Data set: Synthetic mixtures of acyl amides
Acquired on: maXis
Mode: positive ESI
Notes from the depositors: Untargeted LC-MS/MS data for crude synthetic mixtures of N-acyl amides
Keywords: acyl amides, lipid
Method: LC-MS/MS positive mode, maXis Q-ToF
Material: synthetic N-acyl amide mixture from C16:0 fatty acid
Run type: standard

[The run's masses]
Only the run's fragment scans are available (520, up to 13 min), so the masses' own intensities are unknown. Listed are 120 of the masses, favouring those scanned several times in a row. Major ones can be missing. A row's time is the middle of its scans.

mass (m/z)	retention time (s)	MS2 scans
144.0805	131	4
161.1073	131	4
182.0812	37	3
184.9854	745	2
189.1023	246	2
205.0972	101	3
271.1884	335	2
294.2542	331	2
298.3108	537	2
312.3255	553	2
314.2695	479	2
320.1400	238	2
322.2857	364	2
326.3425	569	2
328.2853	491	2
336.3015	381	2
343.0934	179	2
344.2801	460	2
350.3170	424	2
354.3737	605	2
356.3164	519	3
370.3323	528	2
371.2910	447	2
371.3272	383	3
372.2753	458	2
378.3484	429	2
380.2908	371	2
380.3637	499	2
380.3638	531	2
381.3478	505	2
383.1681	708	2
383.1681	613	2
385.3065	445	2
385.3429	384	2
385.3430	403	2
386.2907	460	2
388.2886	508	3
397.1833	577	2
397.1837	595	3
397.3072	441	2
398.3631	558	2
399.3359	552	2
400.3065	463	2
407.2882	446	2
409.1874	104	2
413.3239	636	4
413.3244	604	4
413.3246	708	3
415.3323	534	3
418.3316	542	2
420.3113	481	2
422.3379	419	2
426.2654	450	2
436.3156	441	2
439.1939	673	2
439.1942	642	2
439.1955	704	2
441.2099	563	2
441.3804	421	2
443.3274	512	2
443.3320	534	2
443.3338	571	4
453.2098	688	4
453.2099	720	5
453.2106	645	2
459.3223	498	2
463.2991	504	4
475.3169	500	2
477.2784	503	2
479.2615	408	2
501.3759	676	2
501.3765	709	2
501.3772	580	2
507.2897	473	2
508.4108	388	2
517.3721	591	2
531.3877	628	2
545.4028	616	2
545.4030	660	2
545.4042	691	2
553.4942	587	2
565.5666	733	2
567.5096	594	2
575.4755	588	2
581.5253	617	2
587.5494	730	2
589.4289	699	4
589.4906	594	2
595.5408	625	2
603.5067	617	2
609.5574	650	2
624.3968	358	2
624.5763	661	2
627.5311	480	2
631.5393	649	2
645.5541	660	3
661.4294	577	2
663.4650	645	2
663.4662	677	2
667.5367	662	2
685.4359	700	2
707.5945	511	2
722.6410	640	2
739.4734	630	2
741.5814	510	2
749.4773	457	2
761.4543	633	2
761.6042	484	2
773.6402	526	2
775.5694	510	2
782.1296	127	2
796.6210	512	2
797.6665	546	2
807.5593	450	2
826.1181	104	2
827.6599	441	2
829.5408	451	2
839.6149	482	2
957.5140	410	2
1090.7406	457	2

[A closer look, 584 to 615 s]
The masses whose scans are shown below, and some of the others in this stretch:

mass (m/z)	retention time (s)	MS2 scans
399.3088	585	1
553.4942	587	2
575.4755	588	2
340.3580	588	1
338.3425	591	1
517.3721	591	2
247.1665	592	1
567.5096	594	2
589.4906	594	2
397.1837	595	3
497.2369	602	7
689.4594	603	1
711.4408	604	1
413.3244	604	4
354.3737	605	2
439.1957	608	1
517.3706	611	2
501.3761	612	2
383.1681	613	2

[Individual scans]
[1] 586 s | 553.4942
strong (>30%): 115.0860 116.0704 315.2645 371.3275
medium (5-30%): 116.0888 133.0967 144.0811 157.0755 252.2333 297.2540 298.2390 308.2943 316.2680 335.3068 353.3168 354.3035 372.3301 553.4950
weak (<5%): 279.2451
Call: Ion C33H65N2O4+, likely [M+H]+ of C33H64N2O4; structure open. Estimated probability 0.96. Likely class: Carboxylic acids and derivatives.
Peak formulas, by exact mass:
  553.4950 precursor
  371.3275 C21H43N2O3+ (loss of C12H22O)
  353.3168 C21H41N2O2+
  315.2645 C17H35N2O3+
  308.2943 C20H38NO+
  297.2540 C17H33N2O2+
  157.0755 C10H9N2+
  144.0811 C10H10N+
  133.0967 C5H13N2O2+
  116.0704 C5H10NO2+
  115.0860 C5H11N2O+
Possible structures for C33H64N2O4 [M+H]+ (probability):
  CCCCCCCCCCCCCCCC(=O)NC(CCCNC(=O)CCCCCCCCCCC)C(=O)O (in silico), p=0.05
  CCCCCCCCCCCCCCCC(=O)N(C(=O)CCCCCCCCCCC)C(CCCN)C(=O)O (in silico), p=0.05
  none of these, p=0.90

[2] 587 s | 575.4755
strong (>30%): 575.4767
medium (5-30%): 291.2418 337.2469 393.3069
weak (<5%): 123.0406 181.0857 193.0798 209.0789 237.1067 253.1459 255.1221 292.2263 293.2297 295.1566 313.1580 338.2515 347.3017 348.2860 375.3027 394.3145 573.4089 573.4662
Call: Comes out with scan 1, and together they fit one molecule, C33H64N2O4, as [M+H]+ there and [M+Na]+ here. [M+Na]+ of C33H64N2O4; a weak lead is 2,5-bis(tetradecanoylamino)pentanoic acid, CCCCCCCCCCCCCC(=O)NCCCC(NC(=O)CCCCCCCCCCCCC)C(=O)O or something close to it. Estimated probability 0.51. Likely class: Carboxylic acids and derivatives. This ion alone may not settle the call.
Peak formulas, by exact mass:
  575.4767 precursor
  393.3069 C21H42N2NaO3+ (loss of C12H22O)
  348.2860 C20H39NNaO2+
  347.3017 C20H40N2NaO+
  337.2469 C19H33N2O3+
  292.2263 C18H30NO2+
  291.2418 C18H31N2O+
  181.0857 C10H13O3+

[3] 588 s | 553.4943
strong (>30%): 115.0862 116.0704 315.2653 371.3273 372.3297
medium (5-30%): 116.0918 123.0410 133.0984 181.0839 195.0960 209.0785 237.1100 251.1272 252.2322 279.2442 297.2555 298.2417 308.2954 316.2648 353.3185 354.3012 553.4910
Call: Elutes with scan 2, and together they fit one molecule, C33H64N2O4, as [M+Na]+ there and [M+H]+ here. That would make the ion C33H65N2O4+.
Peak formulas, by exact mass:
  553.4910 precursor
  371.3273 C21H43N2O3+ (loss of C12H22O)
  252.2322 C16H30NO+
  251.1272 C14H19O4+
  116.0704 C5H10NO2+
  115.0862 C5H11N2O+
Possible structures for C33H64N2O4 [M+H]+ (probability):
  CCCCCCCCCCCCCCCC(=O)NC(CCCNC(=O)CCCCCCCCCCC)C(=O)O (in silico), p=0.05
  CCCCCCCCCCCCCCCC(=O)N(C(=O)CCCCCCCCCCC)C(CCCN)C(=O)O (in silico), p=0.05
  none of these, p=0.90

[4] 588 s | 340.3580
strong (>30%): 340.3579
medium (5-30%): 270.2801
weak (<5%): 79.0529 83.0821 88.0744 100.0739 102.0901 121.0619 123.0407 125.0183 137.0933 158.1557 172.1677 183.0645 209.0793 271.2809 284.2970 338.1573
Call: The ion is C22H46NO+. A better scan would help confirm this.

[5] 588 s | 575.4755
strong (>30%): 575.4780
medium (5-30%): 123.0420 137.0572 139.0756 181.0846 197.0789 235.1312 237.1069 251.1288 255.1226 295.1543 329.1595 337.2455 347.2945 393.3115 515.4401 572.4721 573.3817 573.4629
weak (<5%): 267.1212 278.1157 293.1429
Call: Elutes with scan 1, and together they fit one molecule, C33H64N2O4, as [M+H]+ there and [M+Na]+ here. The ion is then C33H64N2NaO4+.

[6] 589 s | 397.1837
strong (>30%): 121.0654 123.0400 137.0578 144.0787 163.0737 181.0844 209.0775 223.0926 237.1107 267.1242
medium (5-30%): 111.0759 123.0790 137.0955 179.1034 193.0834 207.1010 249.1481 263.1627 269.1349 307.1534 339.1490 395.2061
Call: Ion C18H30NaO8+, likely [M+Na]+ of C18H30O8; structure open. A better scan would help confirm this. Estimated probability 0.91.
Peak formulas, by exact mass:
  307.1534 C17H23O5+
  269.1349 C12H22NaO5+ (loss of C6H8O3)
  263.1627 C16H23O3+
  249.1481 C15H21O3+
  237.1107 C13H17O4+
  223.0926 C10H16NaO4+ (loss of C8H14O4)
  209.0775 C9H14NaO4+ (loss of C9H16O4)
  207.1010 C12H15O3+
  193.0834 C9H14NaO3+
  179.1034 C9H16NaO2+
  137.0955 C9H13O+
  137.0578 C6H10NaO2+
  121.0654 C8H9O+

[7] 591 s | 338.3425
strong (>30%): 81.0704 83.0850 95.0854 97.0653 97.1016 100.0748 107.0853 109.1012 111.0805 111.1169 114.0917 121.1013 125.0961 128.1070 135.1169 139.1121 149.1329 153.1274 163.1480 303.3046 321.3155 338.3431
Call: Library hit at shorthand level: FA 22:1 amide | C22H43NO | [M+H]+. Belongs to fatty acid amide.
Peak formulas, by exact mass:
  338.3431 precursor
  321.3155 C22H41O+ (loss of NH3)
  303.3046 C22H39+ (loss of H2O + NH3)
  163.1480 C12H19+
  153.1274 C10H17O+ (loss of C12H27N)
  149.1329 C11H17+
  139.1121 C9H15O+ (loss of C13H29N)
  135.1169 C10H15+
  128.1070 C7H14NO+
  125.0961 C8H13O+
  121.1013 C9H13+
  114.0917 C6H12NO+
  111.1169 C8H15+
  111.0805 C7H11O+
  109.1012 C8H13+
  107.0853 C8H11+
  100.0748 C5H10NO+
  97.1016 C7H13+
  97.0653 C6H9O+
  95.0854 C7H11+
  83.0850 C6H11+
  81.0704 C6H9+

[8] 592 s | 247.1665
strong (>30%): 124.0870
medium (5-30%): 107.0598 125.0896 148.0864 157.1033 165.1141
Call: Tentative composition C12H19N6+. Estimated probability 0.74.
Peak formulas, by exact mass:
  165.1141 C8H13N4+ (loss of C4H6N2)
  148.0864 C8H10N3+ (loss of C4H9N3)
  124.0870 C6H10N3+ (loss of C6H9N3)
  107.0598 C6H7N2+ (loss of C6H12N4)

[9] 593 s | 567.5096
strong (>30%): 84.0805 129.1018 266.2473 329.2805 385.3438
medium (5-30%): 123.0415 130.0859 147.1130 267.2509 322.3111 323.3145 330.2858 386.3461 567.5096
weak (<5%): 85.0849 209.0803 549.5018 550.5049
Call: The ion is C34H67N2O4+. Estimated probability 1.00. Likely class: Carboxylic acids and derivatives.
Peak formulas, by exact mass:
  567.5096 precursor
  329.2805 C18H37N2O3+
  266.2473 C17H32NO+
  209.0803 C11H13O4+
  147.1130 C6H15N2O2+
  130.0859 C6H12NO2+
  129.1018 C6H13N2O+
  84.0805 C5H10N+

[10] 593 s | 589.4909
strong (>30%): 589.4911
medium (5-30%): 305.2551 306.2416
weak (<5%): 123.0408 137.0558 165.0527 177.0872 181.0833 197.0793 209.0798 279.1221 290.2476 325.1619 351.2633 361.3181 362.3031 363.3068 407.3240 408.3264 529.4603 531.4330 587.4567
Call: Tentative composition C34H66N2NaO4+. This ion alone may not settle the call. Estimated probability 0.79.
Peak formulas, by exact mass:
  589.4911 precursor
  407.3240 C22H44N2NaO3+ (loss of C12H22O)
  361.3181 C21H42N2NaO+
  351.2633 C20H35N2O3+
  306.2416 C19H32NO2+
  305.2551 C17H34N2NaO+
  290.2476 C19H32NO+
  209.0798 C11H13O4+
  181.0833 C8H14NaO3+
  165.0527 C7H10NaO3+
  137.0558 C3H9N2O4+
  123.0408 C5H8NaO2+

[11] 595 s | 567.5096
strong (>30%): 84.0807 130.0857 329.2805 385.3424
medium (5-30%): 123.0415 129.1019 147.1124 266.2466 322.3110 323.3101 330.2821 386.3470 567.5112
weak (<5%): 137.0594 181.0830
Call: Ion C34H67N2O4+, likely [M+H]+ of C34H66N2O4; structure open. Estimated probability 0.99. Likely class: Carboxylic acids and derivatives.
Peak formulas, by exact mass:
  567.5112 precursor
  385.3424 C22H45N2O3+ (loss of C12H22O)
  322.3110 C21H40NO+
  266.2466 C17H32NO+
  147.1124 C6H15N2O2+
  137.0594 C8H9O2+
  130.0857 C6H12NO2+
  129.1019 C6H13N2O+
  84.0807 C5H10N+
Possible structures for C34H66N2O4 [M+H]+ (probability):
  6-(dodecanoylamino)-2-(hexadecanoylamino)hexanoic acid, CCCCCCCCCCCCCCCC(=O)NC(CCCCNC(=O)CCCCCCCCCCC)C(=O)O, p=0.24
  CCCCCCCCCCCCCCCC(=O)NCCCCC(NC(=O)CCCCCCCCCCC)C(=O)O (in silico), p=0.08
  none of these, p=0.68

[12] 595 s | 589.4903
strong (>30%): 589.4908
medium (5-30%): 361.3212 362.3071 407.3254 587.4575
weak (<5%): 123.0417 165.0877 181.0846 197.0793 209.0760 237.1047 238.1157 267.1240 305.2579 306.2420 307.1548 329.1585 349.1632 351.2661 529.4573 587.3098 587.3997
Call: Elutes with scan 11, and the two masses fit one molecule, C34H66N2O4, as [M+H]+ there and [M+Na]+ here. That would make the ion C34H66N2NaO4+.

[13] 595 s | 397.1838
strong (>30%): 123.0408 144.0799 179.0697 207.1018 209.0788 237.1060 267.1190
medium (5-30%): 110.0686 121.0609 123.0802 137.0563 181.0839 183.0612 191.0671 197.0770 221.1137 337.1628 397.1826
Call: Ion C18H30NaO8+, likely [M+Na]+ of C18H30O8; structure open. Estimated probability 0.89.
Peak formulas, by exact mass:
  397.1826 precursor
  267.1190 C12H20NaO5+ (loss of C6H10O3)
  221.1137 C11H18NaO3+ (loss of C7H12O5)
  209.0788 C9H14NaO4+ (loss of C9H16O4)
  207.1018 C12H15O3+
  197.0770 C8H14NaO4+
  191.0671 C9H12NaO3+
  181.0839 C8H14NaO3+
  179.0697 C10H11O3+
  137.0563 C6H10NaO2+
  123.0802 C8H11O+
  123.0408 C5H8NaO2+

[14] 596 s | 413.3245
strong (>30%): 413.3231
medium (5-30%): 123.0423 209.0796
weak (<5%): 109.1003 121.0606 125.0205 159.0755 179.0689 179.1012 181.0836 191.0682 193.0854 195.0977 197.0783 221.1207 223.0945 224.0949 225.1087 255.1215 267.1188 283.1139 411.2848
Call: Low-mass fragments fit 159.0755 C6H11N2O3+, 109.1003 C8H13+.

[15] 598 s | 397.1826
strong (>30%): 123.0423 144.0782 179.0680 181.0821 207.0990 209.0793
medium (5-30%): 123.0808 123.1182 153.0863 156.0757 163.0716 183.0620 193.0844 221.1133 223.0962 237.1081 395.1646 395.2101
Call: Ion C18H30NaO8+, likely [M+Na]+ of C18H30O8; structure open. A better scan would help confirm this. Estimated probability 0.85.
Peak formulas, by exact mass:
  223.0962 C12H15O4+
  221.1133 C11H18NaO3+ (loss of C7H12O5)
  207.0990 C10H16NaO3+ (loss of C8H14O5)
  183.0620 C7H12NaO4+
  181.0821 C8H14NaO3+
  179.0680 C8H12NaO3+
  163.0716 C8H12NaO2+
  123.0808 C8H11O+
  123.0423 C5H8NaO2+

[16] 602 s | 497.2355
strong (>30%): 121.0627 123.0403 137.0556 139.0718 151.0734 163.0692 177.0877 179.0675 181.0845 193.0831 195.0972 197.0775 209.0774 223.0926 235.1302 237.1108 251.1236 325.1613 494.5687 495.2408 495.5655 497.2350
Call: Tentative composition C23H38NaO10+. Estimated probability 0.67.
Peak formulas, by exact mass:
  497.2350 precursor
  325.1613 C15H26NaO6+ (loss of C8H12O4)
  237.1108 C13H17O4+
  235.1302 C12H20NaO3+
  223.0926 C10H16NaO4+
  209.0774 C9H14NaO4+
  197.0775 C8H14NaO4+
  193.0831 C9H14NaO3+
  181.0845 C10H13O3+
  179.0675 C8H12NaO3+
  177.0877 C9H14NaO2+
  151.0734 C7H12NaO2+
  139.0718 C6H12NaO2+
  121.0627 C6H10NaO+

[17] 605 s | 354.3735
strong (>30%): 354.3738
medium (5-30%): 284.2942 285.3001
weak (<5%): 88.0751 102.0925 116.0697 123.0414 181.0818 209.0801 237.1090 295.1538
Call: Likely amylamine-C18:0, CCCCCCCCCCCCCCCCCC(=O)NCCCCC or a close isomer (C23H47NO, [M+H]+). Estimated probability 0.79.
Peak formulas, by exact mass:
  354.3738 precursor
  284.2942 C18H38NO+ (loss of C5H10)
  88.0751 C4H10NO+
Possible structures for C23H47NO [M+H]+ (probability):
  amylamine-C18:0, CCCCCCCCCCCCCCCCCC(=O)NCCCCC, p=0.29
  N-(3-methylbutyl)octadecanamide, CCCCCCCCCCCCCCCCCC(=O)NCCC(C)C, p=0.20
  N-pentan-3-yloctadecanamide, CCCCCCCCCCCCCCCCCC(=O)NC(CC)CC, p=0.04
  none of these, p=0.47

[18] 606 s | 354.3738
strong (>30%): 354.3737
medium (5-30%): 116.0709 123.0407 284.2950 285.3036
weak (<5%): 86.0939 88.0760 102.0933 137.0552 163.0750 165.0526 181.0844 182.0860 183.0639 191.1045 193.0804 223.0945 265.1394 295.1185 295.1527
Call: Ion C23H48NO+, likely [M+H]+ of C23H47NO; structure open.

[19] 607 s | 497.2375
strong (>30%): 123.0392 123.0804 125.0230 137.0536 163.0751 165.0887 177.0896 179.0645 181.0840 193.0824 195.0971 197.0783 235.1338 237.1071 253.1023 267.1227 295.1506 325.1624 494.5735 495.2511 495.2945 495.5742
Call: Tentative composition C23H38NaO10+. A better scan would help confirm this.

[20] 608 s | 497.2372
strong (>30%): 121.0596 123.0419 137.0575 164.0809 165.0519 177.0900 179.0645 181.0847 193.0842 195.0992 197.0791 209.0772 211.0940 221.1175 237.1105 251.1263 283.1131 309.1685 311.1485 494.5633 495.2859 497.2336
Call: Ion C23H38NaO10+, likely [M+Na]+ of C23H38O10; structure open. A better scan would help confirm this. Estimated probability 0.72.
Peak formulas, by exact mass:
  497.2336 precursor
  311.1485 C16H23O6+ (loss of C7H15NaO4)
  309.1685 C17H25O5+ (loss of C6H13NaO5)
  251.1263 C14H19O4+
  221.1175 C13H17O3+
  211.0940 C9H16NaO4+
  209.0772 C9H14NaO4+
  195.0992 C9H16NaO3+
  181.0847 C10H13O3+
  177.0900 C11H13O2+
  165.0519 C7H10NaO3+
  137.0575 C6H10NaO2+
  123.0419 C5H8NaO2+

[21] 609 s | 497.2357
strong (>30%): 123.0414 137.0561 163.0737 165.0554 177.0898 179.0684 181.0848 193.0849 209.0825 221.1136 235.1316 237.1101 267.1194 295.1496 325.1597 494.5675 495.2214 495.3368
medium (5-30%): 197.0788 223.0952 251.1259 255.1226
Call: Tentative composition C23H38NaO10+. Estimated probability 0.67.
Peak formulas, by exact mass:
  267.1194 C12H20NaO5+
  255.1226 C13H19O5+
  237.1101 C11H18NaO4+
  235.1316 C14H19O3+
  223.0952 C12H15O4+
  221.1136 C11H18NaO3+
  197.0788 C8H14NaO4+
  193.0849 C11H13O3+
  181.0848 C10H13O3+
  179.0684 C8H12NaO3+
  177.0898 C11H13O2+
  137.0561 C6H10NaO2+
  123.0414 C5H8NaO2+

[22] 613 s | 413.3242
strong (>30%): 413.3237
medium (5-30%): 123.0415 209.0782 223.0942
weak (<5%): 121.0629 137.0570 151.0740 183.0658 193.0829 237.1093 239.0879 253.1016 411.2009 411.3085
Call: Candidate ion formulas, none certain: C22H46NaO5+, score 0.15.

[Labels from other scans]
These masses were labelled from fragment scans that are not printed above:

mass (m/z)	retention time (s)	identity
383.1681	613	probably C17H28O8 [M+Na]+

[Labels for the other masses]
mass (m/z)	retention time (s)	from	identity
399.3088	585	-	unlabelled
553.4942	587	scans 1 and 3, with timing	probably [M+H]+ of the molecule that gives 575.4755 (tentatively 2,5-bis(tetradecanoylamino)pentanoic acid or an isomer)
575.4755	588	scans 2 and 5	tentatively 2,5-bis(tetradecanoylamino)pentanoic acid or an isomer, C33H64N2O4 [M+Na]+
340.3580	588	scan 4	probably C22H46NO+
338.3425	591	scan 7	putatively FA 22:1 amide, C22H43NO [M+H]+, usually a lab contaminant
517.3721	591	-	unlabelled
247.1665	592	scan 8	tentatively C12H19N6+
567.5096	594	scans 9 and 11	probably C34H66N2O4 [M+H]+
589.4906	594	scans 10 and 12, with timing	probably [M+Na]+ of the molecule that gives 567.5096 (C34H66N2O4)
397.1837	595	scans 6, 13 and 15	probably C18H30O8 [M+Na]+
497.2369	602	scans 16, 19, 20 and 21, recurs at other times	probably C23H38O10 [M+Na]+ (perhaps background, or a peak's tail)
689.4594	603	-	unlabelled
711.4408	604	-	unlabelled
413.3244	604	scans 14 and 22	unlabelled
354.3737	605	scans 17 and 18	likely amylamine-C18:0 or an isomer, C23H47NO [M+H]+
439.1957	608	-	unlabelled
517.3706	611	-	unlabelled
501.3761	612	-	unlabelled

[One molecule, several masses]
- At 588 s, 2 masses probably come from one molecule, tentatively 2,5-bis(tetradecanoylamino)pentanoic acid or an isomer (C33H64N2O4): 575.4755 [M+Na]+ and 553.4942 [M+H]+.
- At 594 s, 2 masses probably come from one molecule, C34H66N2O4: 567.5096 [M+H]+ and 589.4906 [M+Na]+.